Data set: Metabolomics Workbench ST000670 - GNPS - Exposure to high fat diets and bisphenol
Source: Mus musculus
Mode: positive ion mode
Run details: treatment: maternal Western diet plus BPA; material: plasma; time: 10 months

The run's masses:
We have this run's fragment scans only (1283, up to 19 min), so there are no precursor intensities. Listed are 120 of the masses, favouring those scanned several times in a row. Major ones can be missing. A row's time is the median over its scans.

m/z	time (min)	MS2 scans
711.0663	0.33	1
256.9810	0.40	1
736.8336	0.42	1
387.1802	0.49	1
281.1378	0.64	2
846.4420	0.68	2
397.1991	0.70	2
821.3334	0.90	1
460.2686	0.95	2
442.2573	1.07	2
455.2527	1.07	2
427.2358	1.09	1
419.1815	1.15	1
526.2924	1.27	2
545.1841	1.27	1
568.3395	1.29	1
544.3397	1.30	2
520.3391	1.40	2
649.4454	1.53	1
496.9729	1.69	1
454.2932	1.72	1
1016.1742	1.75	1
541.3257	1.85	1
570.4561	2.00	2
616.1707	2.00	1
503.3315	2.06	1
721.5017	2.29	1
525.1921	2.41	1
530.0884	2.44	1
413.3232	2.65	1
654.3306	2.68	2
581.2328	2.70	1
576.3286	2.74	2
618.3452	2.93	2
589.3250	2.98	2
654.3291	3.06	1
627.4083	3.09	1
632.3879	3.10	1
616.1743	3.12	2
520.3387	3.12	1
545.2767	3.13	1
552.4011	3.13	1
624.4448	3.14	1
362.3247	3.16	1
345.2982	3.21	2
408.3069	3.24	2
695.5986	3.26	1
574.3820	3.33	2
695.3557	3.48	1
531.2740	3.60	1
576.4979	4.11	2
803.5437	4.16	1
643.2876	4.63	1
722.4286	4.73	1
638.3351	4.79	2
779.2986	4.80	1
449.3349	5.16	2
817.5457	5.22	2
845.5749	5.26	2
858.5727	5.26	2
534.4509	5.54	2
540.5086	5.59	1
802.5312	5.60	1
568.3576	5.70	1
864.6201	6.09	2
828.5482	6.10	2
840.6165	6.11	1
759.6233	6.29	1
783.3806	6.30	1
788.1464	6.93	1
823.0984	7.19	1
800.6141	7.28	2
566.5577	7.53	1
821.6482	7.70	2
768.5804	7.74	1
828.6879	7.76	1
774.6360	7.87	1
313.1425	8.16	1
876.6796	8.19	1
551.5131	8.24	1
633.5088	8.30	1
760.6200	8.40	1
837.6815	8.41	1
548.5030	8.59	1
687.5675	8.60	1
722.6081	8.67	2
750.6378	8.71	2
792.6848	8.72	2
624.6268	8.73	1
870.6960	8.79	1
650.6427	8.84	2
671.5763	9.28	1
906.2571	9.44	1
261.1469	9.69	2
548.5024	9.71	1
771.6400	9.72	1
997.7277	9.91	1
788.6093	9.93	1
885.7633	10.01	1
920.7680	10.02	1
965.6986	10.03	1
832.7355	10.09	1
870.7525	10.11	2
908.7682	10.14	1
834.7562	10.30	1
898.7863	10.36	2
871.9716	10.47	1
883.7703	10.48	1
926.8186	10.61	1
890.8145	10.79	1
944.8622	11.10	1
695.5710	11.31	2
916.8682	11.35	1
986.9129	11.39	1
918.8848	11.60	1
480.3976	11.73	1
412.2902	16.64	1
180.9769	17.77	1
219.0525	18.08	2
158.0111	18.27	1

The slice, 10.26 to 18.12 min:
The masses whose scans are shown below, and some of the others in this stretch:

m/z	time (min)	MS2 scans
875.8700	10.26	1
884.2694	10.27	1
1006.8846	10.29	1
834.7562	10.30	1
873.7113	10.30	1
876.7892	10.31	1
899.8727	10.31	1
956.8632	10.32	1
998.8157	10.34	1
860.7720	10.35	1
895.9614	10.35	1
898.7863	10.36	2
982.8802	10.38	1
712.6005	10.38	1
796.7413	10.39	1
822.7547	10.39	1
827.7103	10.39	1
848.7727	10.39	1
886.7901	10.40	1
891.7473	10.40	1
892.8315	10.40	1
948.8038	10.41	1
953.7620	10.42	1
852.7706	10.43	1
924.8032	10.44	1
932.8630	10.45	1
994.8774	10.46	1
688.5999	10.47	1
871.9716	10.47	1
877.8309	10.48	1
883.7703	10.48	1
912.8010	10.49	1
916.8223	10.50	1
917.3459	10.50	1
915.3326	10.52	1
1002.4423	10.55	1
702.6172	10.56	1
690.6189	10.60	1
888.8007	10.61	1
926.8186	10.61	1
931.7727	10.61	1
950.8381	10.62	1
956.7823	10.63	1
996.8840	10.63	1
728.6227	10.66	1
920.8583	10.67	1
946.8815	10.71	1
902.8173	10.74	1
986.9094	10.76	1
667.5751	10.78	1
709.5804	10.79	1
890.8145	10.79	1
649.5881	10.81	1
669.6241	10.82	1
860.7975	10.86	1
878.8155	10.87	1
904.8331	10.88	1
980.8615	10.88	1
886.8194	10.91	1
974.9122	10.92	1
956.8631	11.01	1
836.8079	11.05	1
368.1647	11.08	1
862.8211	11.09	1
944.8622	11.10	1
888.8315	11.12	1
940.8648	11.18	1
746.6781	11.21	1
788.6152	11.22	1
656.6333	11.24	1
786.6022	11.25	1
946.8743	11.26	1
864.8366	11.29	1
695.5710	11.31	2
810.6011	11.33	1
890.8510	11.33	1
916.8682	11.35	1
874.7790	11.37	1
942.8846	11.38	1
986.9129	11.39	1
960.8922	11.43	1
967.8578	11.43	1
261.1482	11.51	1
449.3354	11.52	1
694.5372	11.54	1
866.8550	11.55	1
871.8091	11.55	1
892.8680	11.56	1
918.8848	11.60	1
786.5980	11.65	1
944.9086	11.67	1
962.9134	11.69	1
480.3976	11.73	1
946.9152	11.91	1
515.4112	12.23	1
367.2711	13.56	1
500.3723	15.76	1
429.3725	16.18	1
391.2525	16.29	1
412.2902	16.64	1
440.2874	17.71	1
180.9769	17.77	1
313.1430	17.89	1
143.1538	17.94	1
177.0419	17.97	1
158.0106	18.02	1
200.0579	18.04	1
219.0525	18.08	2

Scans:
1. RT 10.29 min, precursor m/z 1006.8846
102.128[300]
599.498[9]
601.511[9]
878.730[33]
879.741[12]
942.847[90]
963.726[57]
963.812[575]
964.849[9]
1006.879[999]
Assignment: Tentative composition C65H116NO6+. A better scan would help confirm this.

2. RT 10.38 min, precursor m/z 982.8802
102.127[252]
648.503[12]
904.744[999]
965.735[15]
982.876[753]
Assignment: Tentative composition C63H116NO6+.

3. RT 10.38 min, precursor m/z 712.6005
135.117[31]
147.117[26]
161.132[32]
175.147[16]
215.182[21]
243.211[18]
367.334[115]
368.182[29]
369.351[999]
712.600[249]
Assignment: Tentative composition C49H78NO2+. Confidence 0.62.
Assigned peaks: 712.600 = precursor; 369.351 = C27H45+; 367.334 = C27H43+

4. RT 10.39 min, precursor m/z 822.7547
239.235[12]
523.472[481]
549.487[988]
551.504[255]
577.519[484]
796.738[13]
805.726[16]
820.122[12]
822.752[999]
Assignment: [M+NH4]+ of TG 48:1, C51H96O6 (rule-based lipid annotation).
Assigned peaks: 822.752 = precursor; 577.519 = C37H69O4+; 551.504 = C35H67O4+; 549.487 = C35H65O4+; 523.472 = C33H63O4+

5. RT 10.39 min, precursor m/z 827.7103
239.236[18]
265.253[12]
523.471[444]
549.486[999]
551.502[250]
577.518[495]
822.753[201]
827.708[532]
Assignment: Appears at about the same time as scan 4, and the two masses fit one molecule, C51H96O6, as [M+NH4]+ there and [M+Na]+ here. So this ion is probably C51H96NaO6+.

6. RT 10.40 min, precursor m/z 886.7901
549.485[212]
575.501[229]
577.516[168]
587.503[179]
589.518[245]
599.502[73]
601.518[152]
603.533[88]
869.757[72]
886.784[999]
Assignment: triacylglycerol; TG 53:4; C56H100O6; [M+NH4]+.
Assigned peaks: 886.784 = precursor; 869.757 = C56H101O6+; 603.533 = C39H71O4+; 601.518 = C39H69O4+; 599.502 = C39H67O4+; 589.518 = C38H69O4+; 587.503 = C38H67O4+; 577.516 = C37H69O4+; 575.501 = C37H67O4+; 549.485 = C35H65O4+

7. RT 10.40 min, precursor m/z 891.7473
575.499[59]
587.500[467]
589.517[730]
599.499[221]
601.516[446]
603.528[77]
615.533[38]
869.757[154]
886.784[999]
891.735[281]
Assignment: Comes out with scan 6, and the two masses fit one molecule, C56H100O6, as [M+NH4]+ there and [M+Na]+ here. That would make the ion C56H100NaO6+.

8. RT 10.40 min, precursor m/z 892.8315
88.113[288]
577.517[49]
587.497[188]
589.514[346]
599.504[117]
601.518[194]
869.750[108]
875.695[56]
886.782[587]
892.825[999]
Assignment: Tentative composition C56H110NO6+. A better scan would help confirm this.

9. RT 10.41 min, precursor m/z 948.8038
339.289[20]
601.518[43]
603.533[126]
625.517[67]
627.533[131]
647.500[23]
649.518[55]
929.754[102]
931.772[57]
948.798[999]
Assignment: Lipid: TG 58:8 (C61H102O6, [M+NH4]+).
Assigned peaks: 948.798 = precursor; 931.772 = C61H103O6+; 649.518 = C43H69O4+; 647.500 = C43H67O4+; 627.533 = C41H71O4+; 625.517 = C41H69O4+; 603.533 = C39H71O4+; 601.518 = C39H69O4+; 339.289 = C21H39O3+

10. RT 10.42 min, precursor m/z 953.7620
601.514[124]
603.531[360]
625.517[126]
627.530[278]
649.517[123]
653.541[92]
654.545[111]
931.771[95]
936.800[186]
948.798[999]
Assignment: Comes out with scan 9, and the two masses fit one molecule, C61H102O6, as [M+NH4]+ there and [M+Na]+ here. So this ion is probably C61H102NaO6+.

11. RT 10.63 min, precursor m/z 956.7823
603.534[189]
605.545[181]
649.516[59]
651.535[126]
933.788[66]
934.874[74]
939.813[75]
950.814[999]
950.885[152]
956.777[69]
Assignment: Tentative composition C57H107NNaO8+. Another ion of the same compound would help confirm this. Much of the strong signal is not assigned to this ion.

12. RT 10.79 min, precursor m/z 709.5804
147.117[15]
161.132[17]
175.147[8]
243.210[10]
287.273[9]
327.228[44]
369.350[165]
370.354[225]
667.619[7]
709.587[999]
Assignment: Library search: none. No confident formula. Small ions: 161.132 C12H17+, 147.117 C11H15+.

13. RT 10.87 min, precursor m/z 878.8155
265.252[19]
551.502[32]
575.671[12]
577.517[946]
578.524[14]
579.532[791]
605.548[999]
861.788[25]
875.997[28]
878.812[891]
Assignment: [M+NH4]+ of TG 52:1, C55H104O6 (rule-based lipid annotation).
Assigned peaks: 878.812 = precursor; 605.548 = C39H73O4+; 579.532 = C37H71O4+; 577.517 = C37H69O4+

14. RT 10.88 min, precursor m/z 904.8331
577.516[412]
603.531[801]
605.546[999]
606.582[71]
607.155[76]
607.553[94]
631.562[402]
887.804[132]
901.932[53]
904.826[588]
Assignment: triacylglycerol; TG 54:2; C57H106O6; [M+NH4]+.
Assigned peaks: 904.826 = precursor; 887.804 = C57H107O6+; 631.562 = C41H75O4+; 606.582 = C39H76NO3+; 605.546 = C39H73O4+; 603.531 = C39H71O4+; 577.516 = C37H69O4+

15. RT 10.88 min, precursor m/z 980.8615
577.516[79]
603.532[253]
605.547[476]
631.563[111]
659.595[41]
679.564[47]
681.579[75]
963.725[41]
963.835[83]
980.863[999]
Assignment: [M+NH4]+ of TG 60:6, C63H110O6 (rule-based lipid annotation).
Assigned peaks: 980.863 = precursor; 963.835 = C63H111O6+; 681.579 = C45H77O4+; 679.564 = C45H75O4+; 659.595 = C43H79O4+; 631.563 = C41H75O4+; 605.547 = C39H73O4+; 603.532 = C39H71O4+; 577.516 = C37H69O4+

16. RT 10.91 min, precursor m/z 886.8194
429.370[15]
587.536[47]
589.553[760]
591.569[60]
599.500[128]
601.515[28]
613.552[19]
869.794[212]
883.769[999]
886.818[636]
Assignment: Tentative composition C57H108NO5+.

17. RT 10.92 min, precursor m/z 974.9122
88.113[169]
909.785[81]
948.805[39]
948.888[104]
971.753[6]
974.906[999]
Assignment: Tentative composition C62H120NO6+. Confidence 0.70.
Assigned peaks: 974.906 = precursor; 948.888 = C60H118NO6+

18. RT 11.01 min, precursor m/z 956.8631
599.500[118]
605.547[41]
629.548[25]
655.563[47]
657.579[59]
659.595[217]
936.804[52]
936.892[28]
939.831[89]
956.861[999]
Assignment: Level 3: TG 58:4 | C61H110O6 | [M+NH4]+.
Assigned peaks: 956.861 = precursor; 939.831 = C61H111O6+; 659.595 = C43H79O4+; 657.579 = C43H77O4+; 655.563 = C43H75O4+; 629.548 = C41H73O4+; 605.547 = C39H73O4+; 599.500 = C39H67O4+

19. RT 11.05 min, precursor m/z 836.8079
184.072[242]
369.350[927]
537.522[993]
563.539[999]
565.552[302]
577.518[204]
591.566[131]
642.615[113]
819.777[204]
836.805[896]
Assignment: Tentative composition C53H106NO5+.
Assigned peaks: 836.805 = precursor; 819.777 = C53H103O5+; 591.566 = C39H75O3+; 565.552 = C37H73O3+; 563.539 = C37H71O3+; 537.522 = C35H69O3+; 369.350 = C27H45+

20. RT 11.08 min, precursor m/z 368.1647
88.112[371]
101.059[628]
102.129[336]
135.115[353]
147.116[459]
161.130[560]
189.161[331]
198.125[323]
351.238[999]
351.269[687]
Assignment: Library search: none. No confident formula. Small ions: 147.116 C11H15+, 88.112 C5H14N+.

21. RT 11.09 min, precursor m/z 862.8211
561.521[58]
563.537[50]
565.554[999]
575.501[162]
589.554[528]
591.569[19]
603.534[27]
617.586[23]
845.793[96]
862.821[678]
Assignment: C55H104O5, [M+NH4]+: TG O-52:2 or an isomer (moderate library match). (ether triacylglycerol).
Assigned peaks: 862.821 = precursor; 591.569 = C39H75O3+; 565.554 = C37H73O3+; 563.537 = C37H71O3+; 561.521 = C37H69O3+

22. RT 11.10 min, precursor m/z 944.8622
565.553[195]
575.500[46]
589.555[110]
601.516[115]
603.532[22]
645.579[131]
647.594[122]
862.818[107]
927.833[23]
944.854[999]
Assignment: Composition C60H114NO6+; not identified further. Confidence 0.99. Class: Glycerolipids.
Assigned peaks: 944.854 = precursor; 927.833 = C60H111O6+; 862.818 = C55H108NO5+; 647.594 = C42H79O4+; 645.579 = C42H77O4+; 603.532 = C39H71O4+; 601.516 = C39H69O4+; 589.555 = C39H73O3+; 575.500 = C37H67O4+; 565.553 = C37H73O3+

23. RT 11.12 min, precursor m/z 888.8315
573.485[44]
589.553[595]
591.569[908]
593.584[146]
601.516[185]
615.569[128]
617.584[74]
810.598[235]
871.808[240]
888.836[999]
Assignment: Tentative composition C57H110NO5+.
Assigned peaks: 888.836 = precursor; 871.808 = C57H107O5+; 617.584 = C41H77O3+; 615.569 = C41H75O3+; 593.584 = C39H77O3+; 591.569 = C39H75O3+; 589.553 = C39H73O3+

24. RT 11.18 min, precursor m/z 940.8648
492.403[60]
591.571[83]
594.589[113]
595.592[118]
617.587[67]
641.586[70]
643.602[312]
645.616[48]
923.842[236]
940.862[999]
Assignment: Tentative composition C61H114NO5+.
Assigned peaks: 940.862 = precursor; 923.842 = C61H111O5+; 645.616 = C43H81O3+; 643.602 = C43H79O3+; 641.586 = C43H77O3+; 617.587 = C41H77O3+; 591.571 = C39H75O3+; 492.403 = C30H54NO4+

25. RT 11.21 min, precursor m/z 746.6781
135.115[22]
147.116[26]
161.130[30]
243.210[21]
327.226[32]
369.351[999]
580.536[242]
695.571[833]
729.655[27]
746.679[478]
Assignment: CE 24:4, C51H84O2, [M+NH4]+; cholesteryl ester by its class-specific fragments.
Assigned peaks: 746.679 = precursor; 369.351 = C27H45+

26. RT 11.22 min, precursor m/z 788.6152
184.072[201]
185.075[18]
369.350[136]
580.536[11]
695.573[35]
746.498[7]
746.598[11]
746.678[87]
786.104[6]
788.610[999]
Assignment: PC 36:1, C44H86NO8P, [M+H]+; phosphatidylcholine by its class-specific fragments.
Assigned peaks: 788.610 = precursor; 746.598 = C42H85NO7P+; 695.573 = C42H80O5P+; 369.350 = C27H45+; 184.072 = C5H15NO4P+

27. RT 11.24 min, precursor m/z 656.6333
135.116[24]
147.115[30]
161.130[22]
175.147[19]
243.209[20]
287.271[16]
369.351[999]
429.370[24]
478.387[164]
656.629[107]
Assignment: Level 3: CE 17:0 | C44H78O2 | [M+NH4]+. Branching and the place of the chain on the backbone are not determined.
Assigned peaks: 656.629 = precursor; 369.351 = C27H45+

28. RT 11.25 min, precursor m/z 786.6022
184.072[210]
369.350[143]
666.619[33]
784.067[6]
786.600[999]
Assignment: Tentative composition C44H85NO8P+. Confidence 0.82. Class: Glycerophospholipids.
Assigned peaks: 786.600 = precursor; 369.350 = C27H45+; 184.072 = C5H15NO4P+

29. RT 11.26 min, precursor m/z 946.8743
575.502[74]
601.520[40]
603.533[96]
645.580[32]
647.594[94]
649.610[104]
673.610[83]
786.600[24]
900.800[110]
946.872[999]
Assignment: triacylglycerol; TG 57:2; C60H112O6; [M+NH4]+.
Assigned peaks: 946.872 = precursor; 673.610 = C44H81O4+; 649.610 = C42H81O4+; 647.594 = C42H79O4+; 645.580 = C42H77O4+; 603.533 = C39H71O4+; 575.502 = C37H67O4+

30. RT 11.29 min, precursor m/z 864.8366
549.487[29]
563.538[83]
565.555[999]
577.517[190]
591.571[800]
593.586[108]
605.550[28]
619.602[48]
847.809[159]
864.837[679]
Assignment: Tentative composition C55H110NO5+.
Assigned peaks: 864.837 = precursor; 847.809 = C55H107O5+; 619.602 = C41H79O3+; 593.586 = C39H77O3+; 591.571 = C39H75O3+; 565.555 = C37H73O3+; 563.538 = C37H71O3+

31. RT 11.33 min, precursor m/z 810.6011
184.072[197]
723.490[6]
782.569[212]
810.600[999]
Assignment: C46H85NO8P+; most likely C46H84NO8P as [M+H]+. No structure assigned. Confidence 0.89. Class: Glycerophospholipids.
Assigned peaks: 810.600 = precursor; 782.569 = C44H81NO8P+; 184.072 = C5H15NO4P+

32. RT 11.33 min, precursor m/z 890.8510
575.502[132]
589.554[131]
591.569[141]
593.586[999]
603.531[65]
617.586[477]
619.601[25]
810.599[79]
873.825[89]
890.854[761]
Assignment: Tentative composition C57H112NO5+.
Assigned peaks: 890.854 = precursor; 873.825 = C57H109O5+; 617.586 = C41H77O3+; 593.586 = C39H77O3+; 591.569 = C39H75O3+; 589.554 = C39H73O3+

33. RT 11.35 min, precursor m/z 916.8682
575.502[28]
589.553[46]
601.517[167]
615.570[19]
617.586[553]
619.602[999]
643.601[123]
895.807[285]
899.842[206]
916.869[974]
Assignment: Tentative composition C59H114NO5+.
Assigned peaks: 916.869 = precursor; 899.842 = C59H111O5+; 643.601 = C43H79O3+; 619.602 = C41H79O3+; 617.586 = C41H77O3+; 589.553 = C39H73O3+

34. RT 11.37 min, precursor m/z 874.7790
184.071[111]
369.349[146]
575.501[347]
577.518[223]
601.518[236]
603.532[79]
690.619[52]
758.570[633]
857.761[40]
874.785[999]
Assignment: Composition C55H104NO6+; not identified further. Confidence 0.94. Class: Glycerolipids. A better scan would help confirm this.
Assigned peaks: 874.785 = precursor; 857.761 = C55H101O6+; 603.532 = C39H71O4+; 601.518 = C39H69O4+; 577.518 = C37H69O4+; 575.501 = C37H67O4+; 369.349 = C27H45+

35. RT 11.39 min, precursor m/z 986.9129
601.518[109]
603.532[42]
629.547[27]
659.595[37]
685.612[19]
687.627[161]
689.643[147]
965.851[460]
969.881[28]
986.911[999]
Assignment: Lipid: TG 60:3 (C63H116O6, [M+NH4]+).
Assigned peaks: 986.911 = precursor; 969.881 = C63H117O6+; 689.643 = C45H85O4+; 687.627 = C45H83O4+; 685.612 = C45H81O4+; 659.595 = C43H79O4+; 629.547 = C41H73O4+; 603.532 = C39H71O4+; 601.518 = C39H69O4+

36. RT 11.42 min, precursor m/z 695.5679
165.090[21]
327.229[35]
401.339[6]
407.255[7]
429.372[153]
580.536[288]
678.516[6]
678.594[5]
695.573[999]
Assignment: Tentative composition C47H76NaO2+. A better scan would help confirm this.

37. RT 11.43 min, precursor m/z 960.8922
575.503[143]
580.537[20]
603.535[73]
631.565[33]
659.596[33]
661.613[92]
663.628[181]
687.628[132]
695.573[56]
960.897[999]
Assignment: [M+NH4]+ of TG 58:2, C61H114O6 (rule-based lipid annotation). Only the total of carbons and double bonds is known.
Assigned peaks: 960.897 = precursor; 687.628 = C45H83O4+; 663.628 = C43H83O4+; 661.613 = C43H81O4+; 659.596 = C43H79O4+; 631.565 = C41H75O4+; 603.535 = C39H71O4+; 575.503 = C37H67O4+

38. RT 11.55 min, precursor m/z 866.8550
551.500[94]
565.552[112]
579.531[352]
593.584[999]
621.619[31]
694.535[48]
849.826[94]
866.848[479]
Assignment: Tentative composition C55H112NO5+.
Assigned peaks: 866.848 = precursor; 849.826 = C55H109O5+; 593.584 = C39H77O3+; 565.552 = C37H73O3+

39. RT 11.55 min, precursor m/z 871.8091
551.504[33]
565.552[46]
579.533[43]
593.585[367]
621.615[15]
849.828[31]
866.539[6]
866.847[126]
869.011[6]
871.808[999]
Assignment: Tentative composition C55H108NaO5+. Confidence 0.50.
Assigned peaks: 871.808 = precursor; 621.615 = C41H81O3+; 593.585 = C39H77O3+; 565.552 = C37H73O3+; 551.504 = C35H67O4+

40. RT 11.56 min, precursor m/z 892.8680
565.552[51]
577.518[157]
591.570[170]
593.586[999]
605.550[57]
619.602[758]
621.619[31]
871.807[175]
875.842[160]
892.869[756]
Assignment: Tentative composition C57H114NO5+.
Assigned peaks: 892.869 = precursor; 875.842 = C57H111O5+; 619.602 = C41H79O3+; 593.586 = C39H77O3+; 591.570 = C39H75O3+; 565.552 = C37H73O3+

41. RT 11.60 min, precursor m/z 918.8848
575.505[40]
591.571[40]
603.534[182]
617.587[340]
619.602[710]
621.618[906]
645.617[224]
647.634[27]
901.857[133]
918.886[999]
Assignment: Tentative composition C59H116NO5+.
Assigned peaks: 918.886 = precursor; 901.857 = C59H113O5+; 645.617 = C43H81O3+; 621.618 = C41H81O3+; 619.602 = C41H79O3+; 617.587 = C41H77O3+; 591.571 = C39H75O3+

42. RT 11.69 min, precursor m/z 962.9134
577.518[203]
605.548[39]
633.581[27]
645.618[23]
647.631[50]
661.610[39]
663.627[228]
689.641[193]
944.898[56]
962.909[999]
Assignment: Composition C61H120NO6+; not identified further. Confidence 1.00. Class: Glycerolipids.
Assigned peaks: 962.909 = precursor; 944.898 = C61H118NO5+; 689.641 = C45H85O4+; 663.627 = C43H83O4+; 661.610 = C43H81O4+; 647.631 = C43H83O3+; 645.618 = C43H81O3+; 633.581 = C41H77O4+; 605.548 = C39H73O4+; 577.518 = C37H69O4+

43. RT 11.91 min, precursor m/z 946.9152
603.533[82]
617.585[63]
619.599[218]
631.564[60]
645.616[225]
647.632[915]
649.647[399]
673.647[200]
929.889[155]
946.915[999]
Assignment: Tentative composition C61H120NO5+.
Assigned peaks: 946.915 = precursor; 929.889 = C61H117O5+; 673.647 = C45H85O3+; 649.647 = C43H85O3+; 647.632 = C43H83O3+; 645.616 = C43H81O3+; 619.599 = C41H79O3+; 617.585 = C41H77O3+

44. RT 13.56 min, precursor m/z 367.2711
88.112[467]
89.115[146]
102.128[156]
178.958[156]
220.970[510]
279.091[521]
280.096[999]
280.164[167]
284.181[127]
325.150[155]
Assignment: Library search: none. No confident formula. Small ions: 102.128 C6H16N+, 88.112 C5H14N+.

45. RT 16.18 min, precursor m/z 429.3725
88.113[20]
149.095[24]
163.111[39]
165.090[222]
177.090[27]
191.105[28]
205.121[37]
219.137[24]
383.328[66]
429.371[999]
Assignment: Tentative composition C29H49O2+. This spectrum alone may not be enough to confirm it. Confidence 0.66.
Assigned peaks: 429.371 = precursor; 383.328 = C27H43O+; 219.137 = C14H19O2+; 205.121 = C13H17O2+; 191.105 = C12H15O2+; 177.090 = C11H13O2+; 165.090 = C10H13O2+; 163.111 = C11H15O+; 149.095 = C10H13O+

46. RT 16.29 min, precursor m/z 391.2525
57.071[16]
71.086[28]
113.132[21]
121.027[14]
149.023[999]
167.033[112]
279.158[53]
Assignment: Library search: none. Ranked ion formulas (unconfirmed): C20H39O5S+, score 0.09.

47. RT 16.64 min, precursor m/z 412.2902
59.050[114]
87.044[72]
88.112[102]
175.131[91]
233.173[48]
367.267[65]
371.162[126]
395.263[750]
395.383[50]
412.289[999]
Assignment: Tentative composition C19H42NO8+. Confidence 0.55.
Structure candidates for C19H38O8 [M+NH4]+, most likely first: CC(O)COC(C)COC(C)COC(C)COC(C)COC(C)COC=O (in silico) 0.12; none of these 0.88
Assigned peaks: 412.289 = precursor; 395.263 = C19H39O8+; 367.267 = C18H39O7+; 233.173 = C12H25O4+; 175.131 = C9H19O3+; 87.044 = C4H7O2+

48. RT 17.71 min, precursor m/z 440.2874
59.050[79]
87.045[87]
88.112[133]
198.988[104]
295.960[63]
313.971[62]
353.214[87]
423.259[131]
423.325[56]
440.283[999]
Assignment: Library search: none. No confident formula. Losses from the precursor: NH3 to 423.259. Small ions: 88.112 C5H14N+, 87.045 C4H7O2+, 59.050 C3H7O+.

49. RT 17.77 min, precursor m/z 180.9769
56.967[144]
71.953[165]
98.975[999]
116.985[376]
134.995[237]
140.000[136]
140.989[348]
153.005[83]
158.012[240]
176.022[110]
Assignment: Probably not a sample metabolite as such: calcium adduct ion, CaC4H6O4Na+. Confidence 0.73.

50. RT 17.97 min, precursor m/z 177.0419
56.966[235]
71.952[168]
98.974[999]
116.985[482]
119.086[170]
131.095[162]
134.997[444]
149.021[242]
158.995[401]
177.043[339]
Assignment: Probably not a sample metabolite as such: calcium adduct ion, CaC5H13O4+. A better scan would help confirm this. Confidence 0.88.

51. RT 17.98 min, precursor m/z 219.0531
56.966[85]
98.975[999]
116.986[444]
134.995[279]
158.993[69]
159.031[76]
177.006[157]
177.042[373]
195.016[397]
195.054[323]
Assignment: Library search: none. No confident formula. Losses from the precursor: C2H2O to 177.042, C3H6 to 177.006.

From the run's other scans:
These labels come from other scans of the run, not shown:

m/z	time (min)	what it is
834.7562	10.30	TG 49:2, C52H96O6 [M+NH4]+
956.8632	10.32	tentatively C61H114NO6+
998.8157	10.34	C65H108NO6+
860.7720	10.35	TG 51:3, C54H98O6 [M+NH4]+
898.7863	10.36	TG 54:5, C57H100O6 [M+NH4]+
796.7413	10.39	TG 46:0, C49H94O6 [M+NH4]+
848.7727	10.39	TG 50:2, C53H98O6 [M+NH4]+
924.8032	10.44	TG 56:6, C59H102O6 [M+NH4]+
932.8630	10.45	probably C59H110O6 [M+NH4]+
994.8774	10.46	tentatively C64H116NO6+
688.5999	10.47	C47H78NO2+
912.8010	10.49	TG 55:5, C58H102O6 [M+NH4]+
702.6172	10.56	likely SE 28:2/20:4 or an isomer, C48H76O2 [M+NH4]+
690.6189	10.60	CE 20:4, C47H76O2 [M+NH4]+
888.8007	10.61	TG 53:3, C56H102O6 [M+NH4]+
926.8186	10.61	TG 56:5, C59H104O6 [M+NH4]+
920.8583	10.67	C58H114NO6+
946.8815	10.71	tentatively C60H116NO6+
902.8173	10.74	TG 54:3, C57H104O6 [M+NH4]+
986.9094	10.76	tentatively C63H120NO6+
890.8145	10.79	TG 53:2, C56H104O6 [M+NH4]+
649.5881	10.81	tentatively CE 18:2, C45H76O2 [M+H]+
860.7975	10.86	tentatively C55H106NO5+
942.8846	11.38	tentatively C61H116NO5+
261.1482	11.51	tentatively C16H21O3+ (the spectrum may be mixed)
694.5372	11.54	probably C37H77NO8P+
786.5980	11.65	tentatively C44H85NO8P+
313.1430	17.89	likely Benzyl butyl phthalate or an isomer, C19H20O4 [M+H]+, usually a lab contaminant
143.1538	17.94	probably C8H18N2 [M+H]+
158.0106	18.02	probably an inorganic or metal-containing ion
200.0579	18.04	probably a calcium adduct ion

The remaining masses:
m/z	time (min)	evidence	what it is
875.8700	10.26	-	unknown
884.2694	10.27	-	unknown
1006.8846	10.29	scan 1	tentatively C65H116NO6+
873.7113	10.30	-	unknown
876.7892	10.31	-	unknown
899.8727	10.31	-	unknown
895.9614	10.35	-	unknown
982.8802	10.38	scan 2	tentatively C63H116NO6+
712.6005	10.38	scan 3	tentatively C49H78NO2+
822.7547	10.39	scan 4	TG 48:1, C51H96O6 [M+NH4]+
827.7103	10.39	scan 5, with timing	probably [M+Na]+ of the molecule that gives 822.7547 (TG 48:1)
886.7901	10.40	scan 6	TG 53:4, C56H100O6 [M+NH4]+
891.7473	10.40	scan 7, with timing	probably [M+Na]+ of the molecule that gives 886.7901 (TG 53:4)
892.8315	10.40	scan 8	tentatively C56H110NO6+
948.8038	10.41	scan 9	TG 58:8, C61H102O6 [M+NH4]+
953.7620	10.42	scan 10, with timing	probably [M+Na]+ of the molecule that gives 948.8038 (TG 58:8)
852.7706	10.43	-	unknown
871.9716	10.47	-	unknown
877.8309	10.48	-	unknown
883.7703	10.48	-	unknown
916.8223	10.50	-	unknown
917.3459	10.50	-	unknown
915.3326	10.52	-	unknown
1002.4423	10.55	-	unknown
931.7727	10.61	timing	probably [M+Na]+ of the molecule that gives 926.8186 (TG 56:5)
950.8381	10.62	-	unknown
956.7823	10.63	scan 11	tentatively C57H107NNaO8+ (the spectrum may be mixed)
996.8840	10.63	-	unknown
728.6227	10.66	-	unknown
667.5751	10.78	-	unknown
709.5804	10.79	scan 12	unknown
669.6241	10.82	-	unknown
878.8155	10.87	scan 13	TG 52:1, C55H104O6 [M+NH4]+
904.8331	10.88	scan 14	TG 54:2, C57H106O6 [M+NH4]+
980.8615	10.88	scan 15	TG 60:6, C63H110O6 [M+NH4]+
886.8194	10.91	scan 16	tentatively C57H108NO5+
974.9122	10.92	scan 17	tentatively C62H120NO6+
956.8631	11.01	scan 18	TG 58:4, C61H110O6 [M+NH4]+
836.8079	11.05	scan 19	tentatively C53H106NO5+
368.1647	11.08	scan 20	unknown
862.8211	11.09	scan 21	tentatively TG O-52:2 or an isomer, C55H104O5 [M+NH4]+
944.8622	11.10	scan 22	C60H114NO6+
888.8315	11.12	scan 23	tentatively C57H110NO5+
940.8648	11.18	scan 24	tentatively C61H114NO5+
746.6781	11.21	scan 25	CE 24:4, C51H84O2 [M+NH4]+
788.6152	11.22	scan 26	PC 36:1, C44H86NO8P [M+H]+
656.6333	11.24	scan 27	CE 17:0, C44H78O2 [M+NH4]+
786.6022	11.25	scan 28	tentatively C44H85NO8P+
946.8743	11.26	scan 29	TG 57:2, C60H112O6 [M+NH4]+
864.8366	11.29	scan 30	tentatively C55H110NO5+
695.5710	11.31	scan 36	tentatively C47H76NaO2+
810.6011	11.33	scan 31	probably C46H84NO8P [M+H]+
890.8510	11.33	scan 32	tentatively C57H112NO5+
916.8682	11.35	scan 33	tentatively C59H114NO5+
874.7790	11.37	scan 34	probably C55H104NO6+
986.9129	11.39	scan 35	TG 60:3, C63H116O6 [M+NH4]+
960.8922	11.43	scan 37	TG 58:2, C61H114O6 [M+NH4]+
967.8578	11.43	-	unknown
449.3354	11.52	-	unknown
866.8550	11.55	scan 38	tentatively C55H112NO5+
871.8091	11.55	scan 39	tentatively C55H108NaO5+
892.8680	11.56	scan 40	tentatively C57H114NO5+
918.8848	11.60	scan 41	tentatively C59H116NO5+
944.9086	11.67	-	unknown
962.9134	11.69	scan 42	C61H120NO6+
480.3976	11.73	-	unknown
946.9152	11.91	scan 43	tentatively C61H120NO5+
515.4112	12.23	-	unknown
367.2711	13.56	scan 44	unknown
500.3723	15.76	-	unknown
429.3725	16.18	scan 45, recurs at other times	tentatively C29H49O2+ (perhaps background, or a peak's tail)
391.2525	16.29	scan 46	unknown
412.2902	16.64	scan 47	tentatively C19H42NO8+
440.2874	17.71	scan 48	unknown
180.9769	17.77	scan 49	probably a calcium adduct ion
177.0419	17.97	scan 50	probably a calcium adduct ion
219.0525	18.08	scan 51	unknown

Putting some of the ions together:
- At 10.39 min, 2 masses probably come from one molecule, TG 48:1 (C51H96O6): 822.7547 [M+NH4]+ and 827.7103 [M+Na]+.
- At 10.40 min, 2 masses probably come from one molecule, TG 53:4 (C56H100O6): 886.7901 [M+NH4]+ and 891.7473 [M+Na]+.
- At 10.41 min, 2 masses probably come from one molecule, TG 58:8 (C61H102O6): 948.8038 [M+NH4]+ and 953.7620 [M+Na]+.
- At 10.61 min, 2 masses probably come from one molecule, TG 56:5 (C59H104O6): 926.8186 [M+NH4]+ and 931.7727 [M+Na]+.